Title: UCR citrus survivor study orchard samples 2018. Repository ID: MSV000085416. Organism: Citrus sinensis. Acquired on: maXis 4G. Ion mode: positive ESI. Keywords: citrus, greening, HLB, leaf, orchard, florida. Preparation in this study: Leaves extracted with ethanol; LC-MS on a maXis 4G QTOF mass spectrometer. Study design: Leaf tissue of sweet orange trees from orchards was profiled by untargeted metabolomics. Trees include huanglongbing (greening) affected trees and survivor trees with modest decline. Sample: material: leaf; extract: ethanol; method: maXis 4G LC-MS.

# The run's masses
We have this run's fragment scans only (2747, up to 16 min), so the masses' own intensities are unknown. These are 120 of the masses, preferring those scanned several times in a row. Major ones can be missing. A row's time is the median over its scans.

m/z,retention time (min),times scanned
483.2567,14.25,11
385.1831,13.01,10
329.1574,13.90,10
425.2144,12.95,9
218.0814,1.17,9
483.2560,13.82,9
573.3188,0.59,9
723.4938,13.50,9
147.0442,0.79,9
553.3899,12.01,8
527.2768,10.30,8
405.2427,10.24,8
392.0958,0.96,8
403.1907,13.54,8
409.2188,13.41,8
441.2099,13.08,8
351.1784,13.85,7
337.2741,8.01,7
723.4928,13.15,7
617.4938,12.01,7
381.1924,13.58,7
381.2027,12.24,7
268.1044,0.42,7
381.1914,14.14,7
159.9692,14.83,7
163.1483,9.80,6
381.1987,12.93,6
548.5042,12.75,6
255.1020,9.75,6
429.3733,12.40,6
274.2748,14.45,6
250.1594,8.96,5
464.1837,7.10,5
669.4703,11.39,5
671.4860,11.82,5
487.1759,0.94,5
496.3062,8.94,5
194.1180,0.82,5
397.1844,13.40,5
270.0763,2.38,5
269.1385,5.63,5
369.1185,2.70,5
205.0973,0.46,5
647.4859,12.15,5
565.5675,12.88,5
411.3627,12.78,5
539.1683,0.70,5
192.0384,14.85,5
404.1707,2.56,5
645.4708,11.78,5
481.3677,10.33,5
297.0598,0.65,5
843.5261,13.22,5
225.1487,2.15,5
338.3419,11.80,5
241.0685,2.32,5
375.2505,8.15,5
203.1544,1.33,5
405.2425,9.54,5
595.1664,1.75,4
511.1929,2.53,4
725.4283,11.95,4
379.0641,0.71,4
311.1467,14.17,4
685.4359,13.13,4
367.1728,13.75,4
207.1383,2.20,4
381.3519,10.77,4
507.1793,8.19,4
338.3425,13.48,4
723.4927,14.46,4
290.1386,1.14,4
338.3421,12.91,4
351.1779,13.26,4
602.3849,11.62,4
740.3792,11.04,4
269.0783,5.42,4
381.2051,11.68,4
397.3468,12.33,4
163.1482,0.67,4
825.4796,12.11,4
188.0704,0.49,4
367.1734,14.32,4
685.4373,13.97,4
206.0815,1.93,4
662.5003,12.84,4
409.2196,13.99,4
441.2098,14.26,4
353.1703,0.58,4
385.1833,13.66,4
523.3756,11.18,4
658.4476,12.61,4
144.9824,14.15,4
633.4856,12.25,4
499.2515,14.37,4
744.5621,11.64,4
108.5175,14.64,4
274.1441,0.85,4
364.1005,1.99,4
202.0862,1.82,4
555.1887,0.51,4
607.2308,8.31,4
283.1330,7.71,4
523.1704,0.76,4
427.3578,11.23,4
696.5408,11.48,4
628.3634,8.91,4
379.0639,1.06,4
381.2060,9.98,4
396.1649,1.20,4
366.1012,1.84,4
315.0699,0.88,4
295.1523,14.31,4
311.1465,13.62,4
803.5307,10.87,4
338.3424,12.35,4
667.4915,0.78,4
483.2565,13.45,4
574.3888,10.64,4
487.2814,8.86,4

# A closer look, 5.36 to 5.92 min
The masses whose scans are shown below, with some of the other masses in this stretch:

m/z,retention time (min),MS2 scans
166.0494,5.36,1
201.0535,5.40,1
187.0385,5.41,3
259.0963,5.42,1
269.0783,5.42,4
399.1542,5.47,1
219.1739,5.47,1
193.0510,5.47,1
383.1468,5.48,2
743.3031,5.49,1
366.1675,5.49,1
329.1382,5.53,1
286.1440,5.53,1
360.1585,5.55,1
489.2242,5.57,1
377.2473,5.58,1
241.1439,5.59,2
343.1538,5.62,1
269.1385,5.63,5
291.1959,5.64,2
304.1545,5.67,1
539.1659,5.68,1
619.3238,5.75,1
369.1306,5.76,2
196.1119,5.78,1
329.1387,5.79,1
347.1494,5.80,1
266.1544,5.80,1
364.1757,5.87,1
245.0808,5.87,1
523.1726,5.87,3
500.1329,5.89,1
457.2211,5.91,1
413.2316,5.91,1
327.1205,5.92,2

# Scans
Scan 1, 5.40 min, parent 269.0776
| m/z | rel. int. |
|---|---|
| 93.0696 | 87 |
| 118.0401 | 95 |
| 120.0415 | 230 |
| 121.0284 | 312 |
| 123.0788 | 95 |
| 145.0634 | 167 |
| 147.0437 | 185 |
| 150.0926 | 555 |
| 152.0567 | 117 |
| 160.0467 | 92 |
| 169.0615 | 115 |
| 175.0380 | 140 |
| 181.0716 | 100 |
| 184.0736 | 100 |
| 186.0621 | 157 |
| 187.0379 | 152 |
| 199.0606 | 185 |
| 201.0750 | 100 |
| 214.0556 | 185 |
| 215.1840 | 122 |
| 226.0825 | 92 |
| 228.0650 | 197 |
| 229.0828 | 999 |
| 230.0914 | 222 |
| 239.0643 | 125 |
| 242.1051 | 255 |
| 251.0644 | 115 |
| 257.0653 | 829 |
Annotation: Ion formula probably C14H14NaO4+. A better scan would help confirm this. Some main peaks are unassigned, so the spectrum may be mixed.

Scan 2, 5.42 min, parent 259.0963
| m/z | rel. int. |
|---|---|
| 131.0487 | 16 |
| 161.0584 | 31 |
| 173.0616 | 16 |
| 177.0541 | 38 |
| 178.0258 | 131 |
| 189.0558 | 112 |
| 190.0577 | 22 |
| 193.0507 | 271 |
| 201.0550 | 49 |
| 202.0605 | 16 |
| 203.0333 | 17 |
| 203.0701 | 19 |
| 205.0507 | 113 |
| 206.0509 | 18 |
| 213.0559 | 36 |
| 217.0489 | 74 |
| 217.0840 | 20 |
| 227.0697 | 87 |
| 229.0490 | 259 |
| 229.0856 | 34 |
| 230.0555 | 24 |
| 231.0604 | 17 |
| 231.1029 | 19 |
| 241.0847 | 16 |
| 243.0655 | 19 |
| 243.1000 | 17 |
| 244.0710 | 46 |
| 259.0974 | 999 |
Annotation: Likely formula C15H14O4 ([M+H]+, ion C15H15O4+). A better scan would help confirm this.
Peaks: 131.0487 C9H7O+ | 177.0541 C10H9O3+ | 178.0258 C9H6O4+• | 201.0550 C12H9O3+ | 203.0333 C11H7O4+ | 203.0701 C12H11O3+ | 217.0489 C12H9O4+ | 227.0697 C14H11O3+ | 229.0490 C13H9O4+ | 229.0856 C14H13O3+ | 241.0847 C15H13O3+ | 243.0655 C14H11O4+ | 259.0974 C15H15O4+ precursor
Ranked candidates for C15H14O4 [M+H]+: Xanthoxyletin, COc1c2c(cc3oc(=O)ccc13)OC(C)(C)C=C2: 0.22 | 5-Methoxyseselin, COc1cc2c(c3oc(=O)ccc13)C=CC(C)(C)O2: 0.06 | not listed: 0.72

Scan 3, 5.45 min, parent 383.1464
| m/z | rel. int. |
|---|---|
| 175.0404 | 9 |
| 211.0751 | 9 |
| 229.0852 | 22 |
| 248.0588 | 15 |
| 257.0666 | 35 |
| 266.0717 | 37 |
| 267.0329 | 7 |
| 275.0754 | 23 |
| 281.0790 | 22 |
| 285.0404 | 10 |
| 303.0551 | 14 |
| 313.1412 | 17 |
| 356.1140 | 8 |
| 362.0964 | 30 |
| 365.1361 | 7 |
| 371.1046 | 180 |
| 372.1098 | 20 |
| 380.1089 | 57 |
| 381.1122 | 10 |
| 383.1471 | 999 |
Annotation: Ion formula probably C20H24NaO6+. A better scan would help confirm this.

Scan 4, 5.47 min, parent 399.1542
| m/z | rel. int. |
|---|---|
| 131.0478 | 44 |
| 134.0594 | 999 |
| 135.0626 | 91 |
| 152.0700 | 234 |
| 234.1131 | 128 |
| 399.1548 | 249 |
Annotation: Ion formula probably C21H23N2O6+.
Peaks: 134.0594 C8H8NO+ | 152.0700 C8H10NO2+ | 234.1131 C13H16NO3+ | 399.1548 C21H23N2O6+ precursor

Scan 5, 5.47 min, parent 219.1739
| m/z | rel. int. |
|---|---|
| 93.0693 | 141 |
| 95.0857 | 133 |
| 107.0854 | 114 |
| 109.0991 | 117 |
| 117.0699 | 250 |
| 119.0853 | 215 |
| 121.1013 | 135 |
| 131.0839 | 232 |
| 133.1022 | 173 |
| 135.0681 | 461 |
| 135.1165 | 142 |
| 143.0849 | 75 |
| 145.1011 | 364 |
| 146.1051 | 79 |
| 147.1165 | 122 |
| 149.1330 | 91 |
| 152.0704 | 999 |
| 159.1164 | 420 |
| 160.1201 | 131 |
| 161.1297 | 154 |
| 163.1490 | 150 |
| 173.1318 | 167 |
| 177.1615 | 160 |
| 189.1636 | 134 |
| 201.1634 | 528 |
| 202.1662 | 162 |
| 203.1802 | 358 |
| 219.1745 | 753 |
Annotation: The ion is C15H23O+.
Peaks: 93.0693 C7H9+ | 95.0857 C7H11+ | 107.0854 C8H11+ | 117.0699 C9H9+ | 119.0853 C9H11+ | 121.1013 C9H13+ | 135.1165 C10H15+ | 145.1011 C11H13+ | 147.1165 C11H15+ | 149.1330 C11H17+ | 159.1164 C12H15+ | 163.1490 C12H19+ | 173.1318 C13H17+ | 189.1636 C14H21+ | 201.1634 C15H21+ | 219.1745 C15H23O+ precursor

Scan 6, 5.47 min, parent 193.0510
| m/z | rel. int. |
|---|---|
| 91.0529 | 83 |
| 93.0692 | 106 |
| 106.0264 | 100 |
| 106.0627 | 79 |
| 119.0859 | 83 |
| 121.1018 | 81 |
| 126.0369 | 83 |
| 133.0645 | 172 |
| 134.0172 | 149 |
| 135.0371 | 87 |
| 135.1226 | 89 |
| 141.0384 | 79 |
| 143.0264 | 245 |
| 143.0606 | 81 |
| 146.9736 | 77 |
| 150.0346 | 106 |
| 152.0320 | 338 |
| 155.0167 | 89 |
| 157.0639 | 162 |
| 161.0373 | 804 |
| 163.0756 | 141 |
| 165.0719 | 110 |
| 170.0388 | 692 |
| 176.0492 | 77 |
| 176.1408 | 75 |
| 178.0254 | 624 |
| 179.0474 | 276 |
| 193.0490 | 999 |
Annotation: Small ions: 143.0606 C9H7N2+. No confident formula. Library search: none.

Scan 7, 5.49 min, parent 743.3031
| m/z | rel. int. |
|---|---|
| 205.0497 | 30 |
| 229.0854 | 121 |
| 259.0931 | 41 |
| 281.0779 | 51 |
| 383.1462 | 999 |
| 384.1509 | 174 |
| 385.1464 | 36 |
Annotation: Ion formula probably C40H48NaO12+.
Peaks: 229.0854 C14H13O3+ | 259.0931 C13H16NaO4+ | 281.0779 C15H14NaO4+ | 383.1462 C20H24NaO6+

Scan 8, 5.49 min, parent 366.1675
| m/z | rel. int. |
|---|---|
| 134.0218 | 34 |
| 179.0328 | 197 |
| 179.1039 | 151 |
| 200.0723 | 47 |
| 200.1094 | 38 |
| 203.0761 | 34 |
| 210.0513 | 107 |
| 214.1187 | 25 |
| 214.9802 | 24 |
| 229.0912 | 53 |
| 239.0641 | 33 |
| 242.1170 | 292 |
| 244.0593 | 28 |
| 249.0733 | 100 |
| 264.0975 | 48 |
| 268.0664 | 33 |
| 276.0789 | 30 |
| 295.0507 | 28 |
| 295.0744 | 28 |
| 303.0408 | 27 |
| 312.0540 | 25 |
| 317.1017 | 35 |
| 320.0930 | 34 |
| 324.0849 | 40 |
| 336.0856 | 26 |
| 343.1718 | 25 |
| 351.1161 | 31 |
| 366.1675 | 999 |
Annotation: Likely formula C20H25NO4 ([M+Na]+, ion C20H25NNaO4+).
Peaks: 134.0218 C5H5NNaO2+ | 179.0328 C9H7O4+ | 179.1039 C9H16NaO2+ | 210.0513 C11H9NNaO2+ | 242.1170 C15H16NO2+ | 244.0593 C13H10NO4+ | 366.1675 C20H25NNaO4+ precursor

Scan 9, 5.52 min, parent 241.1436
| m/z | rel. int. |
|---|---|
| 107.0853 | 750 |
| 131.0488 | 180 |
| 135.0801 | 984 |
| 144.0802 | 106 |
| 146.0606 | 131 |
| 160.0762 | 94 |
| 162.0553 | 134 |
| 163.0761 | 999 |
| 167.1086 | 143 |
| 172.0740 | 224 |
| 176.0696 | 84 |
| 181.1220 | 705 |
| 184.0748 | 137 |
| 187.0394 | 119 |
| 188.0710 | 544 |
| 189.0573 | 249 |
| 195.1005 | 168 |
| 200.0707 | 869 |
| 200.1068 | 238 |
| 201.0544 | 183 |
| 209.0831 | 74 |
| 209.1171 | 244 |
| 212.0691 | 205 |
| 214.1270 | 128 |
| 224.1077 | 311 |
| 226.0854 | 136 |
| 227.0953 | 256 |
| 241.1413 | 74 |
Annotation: Likely formula C13H20O4 ([M+H]+, ion C13H21O4+).

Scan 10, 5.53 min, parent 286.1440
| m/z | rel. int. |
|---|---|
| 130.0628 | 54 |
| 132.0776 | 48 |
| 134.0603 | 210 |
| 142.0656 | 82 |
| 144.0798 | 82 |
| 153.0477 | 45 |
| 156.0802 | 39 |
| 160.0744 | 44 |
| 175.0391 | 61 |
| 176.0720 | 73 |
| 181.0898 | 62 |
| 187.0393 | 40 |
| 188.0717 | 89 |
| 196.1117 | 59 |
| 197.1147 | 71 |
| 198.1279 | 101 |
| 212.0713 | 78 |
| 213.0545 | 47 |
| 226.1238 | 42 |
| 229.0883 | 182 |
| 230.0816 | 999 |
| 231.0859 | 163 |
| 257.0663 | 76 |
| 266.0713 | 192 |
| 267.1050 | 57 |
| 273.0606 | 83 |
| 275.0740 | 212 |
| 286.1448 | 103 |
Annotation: Likely formula C17H19NO3 ([M+H]+, ion C17H20NO3+).
Peaks: 134.0603 C8H8NO+ | 142.0656 C10H8N+ | 144.0798 C10H10N+ | 175.0391 C10H7O3+ | 196.1117 C14H14N+ | 198.1279 C14H16N+ | 212.0713 C13H10NO2+ | 213.0545 C13H9O3+ | 230.0816 C13H12NO3+ | 286.1448 C17H20NO3+ precursor

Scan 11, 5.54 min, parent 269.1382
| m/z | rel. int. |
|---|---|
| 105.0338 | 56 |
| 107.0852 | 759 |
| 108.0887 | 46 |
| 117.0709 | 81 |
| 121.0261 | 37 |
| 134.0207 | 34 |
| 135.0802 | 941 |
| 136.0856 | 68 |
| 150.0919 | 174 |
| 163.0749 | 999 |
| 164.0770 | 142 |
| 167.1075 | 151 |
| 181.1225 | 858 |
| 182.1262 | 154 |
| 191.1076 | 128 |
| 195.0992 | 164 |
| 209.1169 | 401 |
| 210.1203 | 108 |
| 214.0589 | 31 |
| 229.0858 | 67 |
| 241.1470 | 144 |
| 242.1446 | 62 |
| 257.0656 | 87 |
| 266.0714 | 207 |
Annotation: Ion formula probably C14H21O5+. A better scan would help confirm this.
Peaks: 105.0338 C7H5O+ | 107.0852 C8H11+ | 135.0802 C9H11O+ | 163.0749 C10H11O2+ | 167.1075 C10H15O2+ | 181.1225 C11H17O2+ | 209.1169 C12H17O3+

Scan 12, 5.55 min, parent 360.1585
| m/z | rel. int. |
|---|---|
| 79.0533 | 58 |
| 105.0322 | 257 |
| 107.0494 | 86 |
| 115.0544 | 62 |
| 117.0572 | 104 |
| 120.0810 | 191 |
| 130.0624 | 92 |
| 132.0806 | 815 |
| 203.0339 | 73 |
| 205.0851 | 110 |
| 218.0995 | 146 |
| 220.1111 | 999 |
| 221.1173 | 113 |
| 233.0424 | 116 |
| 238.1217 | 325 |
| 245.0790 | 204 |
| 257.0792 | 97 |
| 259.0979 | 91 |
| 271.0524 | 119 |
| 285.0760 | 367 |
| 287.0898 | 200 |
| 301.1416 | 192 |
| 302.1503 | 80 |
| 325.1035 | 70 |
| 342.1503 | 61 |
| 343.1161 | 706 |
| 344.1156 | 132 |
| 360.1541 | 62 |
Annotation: The ion is C23H22NO3+. A better scan would help confirm this.

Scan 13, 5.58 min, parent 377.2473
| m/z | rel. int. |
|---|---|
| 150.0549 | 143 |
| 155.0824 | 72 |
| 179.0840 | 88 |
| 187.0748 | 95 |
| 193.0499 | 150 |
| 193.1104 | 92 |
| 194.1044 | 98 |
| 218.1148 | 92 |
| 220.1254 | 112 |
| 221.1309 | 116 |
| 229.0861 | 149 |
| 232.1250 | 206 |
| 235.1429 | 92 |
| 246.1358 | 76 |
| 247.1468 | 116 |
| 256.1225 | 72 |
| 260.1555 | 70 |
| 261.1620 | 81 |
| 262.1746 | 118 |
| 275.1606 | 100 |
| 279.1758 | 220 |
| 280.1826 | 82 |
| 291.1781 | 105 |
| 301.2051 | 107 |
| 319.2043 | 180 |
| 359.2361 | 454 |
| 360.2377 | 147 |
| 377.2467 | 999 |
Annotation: Ion formula probably C26H33O2+.

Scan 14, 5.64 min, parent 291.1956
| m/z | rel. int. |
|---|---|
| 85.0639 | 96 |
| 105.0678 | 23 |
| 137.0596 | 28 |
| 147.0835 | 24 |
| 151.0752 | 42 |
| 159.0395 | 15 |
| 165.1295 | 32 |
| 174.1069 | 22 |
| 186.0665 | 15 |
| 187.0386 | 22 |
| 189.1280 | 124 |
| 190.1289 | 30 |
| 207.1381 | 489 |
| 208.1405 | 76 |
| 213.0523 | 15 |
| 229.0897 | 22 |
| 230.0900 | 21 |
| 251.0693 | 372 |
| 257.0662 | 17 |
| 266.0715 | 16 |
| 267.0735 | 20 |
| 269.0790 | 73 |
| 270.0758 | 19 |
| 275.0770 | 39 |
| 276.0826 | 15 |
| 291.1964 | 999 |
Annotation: Ion formula probably C18H27O3+.
Peaks: 85.0639 C5H9O+ | 137.0596 C8H9O2+ | 151.0752 C9H11O2+ | 189.1280 C13H17O+ | 207.1381 C13H19O2+ | 291.1964 C18H27O3+ precursor

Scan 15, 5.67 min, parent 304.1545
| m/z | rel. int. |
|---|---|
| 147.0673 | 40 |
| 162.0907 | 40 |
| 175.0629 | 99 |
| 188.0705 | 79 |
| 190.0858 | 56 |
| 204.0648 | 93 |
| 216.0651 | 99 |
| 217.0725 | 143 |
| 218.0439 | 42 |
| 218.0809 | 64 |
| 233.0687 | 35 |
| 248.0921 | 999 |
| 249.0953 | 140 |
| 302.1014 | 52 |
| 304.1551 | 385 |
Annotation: Likely formula C17H21NO4 ([M+H]+, ion C17H22NO4+). Class: Quinolines and derivatives.
Peaks: 162.0907 C10H12NO+ | 188.0705 C11H10NO2+ | 190.0858 C11H12NO2+ | 204.0648 C11H10NO3+ | 216.0651 C12H10NO3+ | 217.0725 C12H11NO3+• | 218.0439 C11H8NO4+ | 218.0809 C12H12NO3+ | 248.0921 C13H14NO4+ | 304.1551 C17H22NO4+ precursor

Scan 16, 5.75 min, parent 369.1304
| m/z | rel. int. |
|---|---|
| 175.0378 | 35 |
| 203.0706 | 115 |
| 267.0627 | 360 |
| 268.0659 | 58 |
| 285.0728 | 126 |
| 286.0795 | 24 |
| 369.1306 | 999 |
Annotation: Likely formula C19H22O6 ([M+Na]+, ion C19H22NaO6+). Class: Coumarins and derivatives.
Peaks: 203.0706 C12H11O3+ | 267.0627 C14H12NaO4+ | 285.0728 C14H14NaO5+ | 369.1306 C19H22NaO6+ precursor
Ranked candidates for C19H22O6 [M+Na]+: CCC(C)C(=O)OC1c2c(ccc3ccc(=O)oc23)OC(C)(C)C1O: 0.08 | CC(C)CC(=O)OC1c2c(ccc3ccc(=O)oc23)OC(C)(C)C1O: 0.04 | CCC(C)C(=O)OC1C(O)c2c(ccc3ccc(=O)oc23)OC1(C)C: 0.04 | not listed: 0.84

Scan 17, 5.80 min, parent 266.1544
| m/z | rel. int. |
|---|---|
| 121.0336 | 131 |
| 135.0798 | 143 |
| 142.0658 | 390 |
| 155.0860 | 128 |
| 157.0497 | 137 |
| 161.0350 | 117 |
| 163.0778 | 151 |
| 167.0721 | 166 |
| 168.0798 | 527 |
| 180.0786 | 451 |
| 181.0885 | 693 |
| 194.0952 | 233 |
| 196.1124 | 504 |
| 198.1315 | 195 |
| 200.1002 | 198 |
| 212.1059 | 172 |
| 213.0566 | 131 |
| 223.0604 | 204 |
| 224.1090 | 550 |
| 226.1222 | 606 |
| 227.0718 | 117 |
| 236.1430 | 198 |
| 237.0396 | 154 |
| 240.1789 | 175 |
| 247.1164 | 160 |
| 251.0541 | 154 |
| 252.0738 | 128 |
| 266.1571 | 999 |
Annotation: Mass differences fit CH2O to 236.1430. Small ions: 155.0860 C12H11+, 142.0658 C10H8N+. No confident formula. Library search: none.

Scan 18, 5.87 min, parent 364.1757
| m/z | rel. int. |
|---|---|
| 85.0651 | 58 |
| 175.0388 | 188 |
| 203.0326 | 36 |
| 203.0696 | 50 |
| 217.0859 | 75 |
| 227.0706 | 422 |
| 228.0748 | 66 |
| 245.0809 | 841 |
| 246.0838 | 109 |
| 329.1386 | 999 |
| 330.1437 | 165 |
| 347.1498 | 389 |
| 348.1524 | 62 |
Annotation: Tentatively CC(C)CC(=O)OC1C(O)c2c(ccc3ccc(=O)oc23)OC1(C)C or a related isomer (C19H22O6, [M+NH4]+). Class: Coumarins and derivatives.
Peaks: 85.0651 C5H9O+ | 175.0388 C10H7O3+ | 203.0696 C12H11O3+ | 217.0859 C13H13O3+ | 245.0809 C14H13O4+ | 329.1386 C19H21O5+ | 347.1498 C19H23O6+
Ranked candidates for C19H22O6 [M+NH4]+: CC(C)CC(=O)OC1C(O)c2c(ccc3ccc(=O)oc23)OC1(C)C: 0.34 | CC(C)CC(=O)OC1c2c(ccc3ccc(=O)oc23)OC(C)(C)C1O: 0.08 | CCC(C)C(=O)OC1C(O)c2c(ccc3ccc(=O)oc23)OC1(C)C: 0.06 | CCC(C)C(=O)OC1c2c(ccc3ccc(=O)oc23)OC(C)(C)C1O: 0.03 | not listed: 0.49

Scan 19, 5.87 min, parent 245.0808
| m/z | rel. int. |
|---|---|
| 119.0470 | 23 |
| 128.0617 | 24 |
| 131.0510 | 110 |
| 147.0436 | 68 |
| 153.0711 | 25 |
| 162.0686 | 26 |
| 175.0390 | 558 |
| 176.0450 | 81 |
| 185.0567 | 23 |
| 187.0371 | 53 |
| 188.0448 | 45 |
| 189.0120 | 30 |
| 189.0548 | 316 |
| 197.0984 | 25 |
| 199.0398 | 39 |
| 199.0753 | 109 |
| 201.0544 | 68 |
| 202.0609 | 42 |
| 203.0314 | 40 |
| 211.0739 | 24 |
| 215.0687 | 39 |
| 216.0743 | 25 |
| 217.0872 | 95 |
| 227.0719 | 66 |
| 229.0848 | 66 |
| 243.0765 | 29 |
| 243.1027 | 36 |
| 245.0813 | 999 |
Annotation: The ion is C14H13O4+. A better scan would help confirm this.
Peaks: 147.0436 C9H7O2+ | 175.0390 C10H7O3+ | 189.0548 C11H9O3+ | 199.0398 C12H7O3+ | 199.0753 C13H11O2+ | 201.0544 C12H9O3+

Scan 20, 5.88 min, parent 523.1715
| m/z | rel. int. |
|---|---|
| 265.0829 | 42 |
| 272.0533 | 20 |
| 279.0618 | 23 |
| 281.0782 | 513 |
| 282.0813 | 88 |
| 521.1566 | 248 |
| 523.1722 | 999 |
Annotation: Likely formula C30H28O7 ([M+Na]+, ion C30H28NaO7+).
Peaks: 265.0829 C15H14NaO3+ | 279.0618 C15H12NaO4+ | 281.0782 C15H14NaO4+ | 523.1722 C30H28NaO7+ precursor

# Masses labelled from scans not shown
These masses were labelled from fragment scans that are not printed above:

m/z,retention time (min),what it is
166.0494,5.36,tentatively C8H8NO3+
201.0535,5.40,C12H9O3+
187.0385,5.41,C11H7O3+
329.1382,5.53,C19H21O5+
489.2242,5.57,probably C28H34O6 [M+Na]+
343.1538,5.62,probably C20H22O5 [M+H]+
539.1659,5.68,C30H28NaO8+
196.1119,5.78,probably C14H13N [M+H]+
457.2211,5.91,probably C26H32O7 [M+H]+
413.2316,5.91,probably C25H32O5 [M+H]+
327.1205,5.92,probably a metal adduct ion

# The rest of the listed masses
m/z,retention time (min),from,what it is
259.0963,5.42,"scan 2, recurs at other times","probably C15H14O4 [M+H]+ (perhaps background, or a peak's tail)"
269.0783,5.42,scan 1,tentatively C14H14NaO4+ (the spectrum may be mixed)
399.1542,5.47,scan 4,tentatively C21H23N2O6+
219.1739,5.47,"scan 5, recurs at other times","C15H23O+ (perhaps background, or a peak's tail)"
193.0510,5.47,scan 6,unassigned
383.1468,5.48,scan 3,tentatively C20H24NaO6+
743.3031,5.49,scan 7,tentatively C40H48NaO12+
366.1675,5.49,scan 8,probably C20H25NO4 [M+Na]+
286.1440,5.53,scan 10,probably C17H19NO3 [M+H]+
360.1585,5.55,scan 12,probably C23H22NO3+
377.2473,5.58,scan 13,tentatively C26H33O2+
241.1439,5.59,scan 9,probably C13H20O4 [M+H]+
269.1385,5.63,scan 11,tentatively C14H21O5+
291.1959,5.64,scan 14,tentatively C18H27O3+
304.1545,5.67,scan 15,probably C17H21NO4 [M+H]+
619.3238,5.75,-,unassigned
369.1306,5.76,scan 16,probably C19H22O6 [M+Na]+
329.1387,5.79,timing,probably [M+H-H2O]+ of the molecule that gives 364.1757 (C19H22O6)
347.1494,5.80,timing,probably [M+H]+ of the molecule that gives 364.1757 (C19H22O6)
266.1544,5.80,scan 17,unassigned
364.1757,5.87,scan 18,"tentatively CC(C)CC(=O)OC1C(O)c2c(ccc3ccc(=O)oc23)OC1(C)C or an isomer, C19H22O6 [M+NH4]+"
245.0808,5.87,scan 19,probably C14H13O4+
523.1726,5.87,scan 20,probably C30H28O7 [M+Na]+
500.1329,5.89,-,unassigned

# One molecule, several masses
- At 5.87 min, 3 masses probably come from one molecule, tentatively CC(C)CC(=O)OC1C(O)c2c(ccc3ccc(=O)oc23)OC1(C)C or an isomer (C19H22O6): 364.1757 [M+NH4]+, 347.1494 [M+H]+ and 329.1387 [M+H-H2O]+.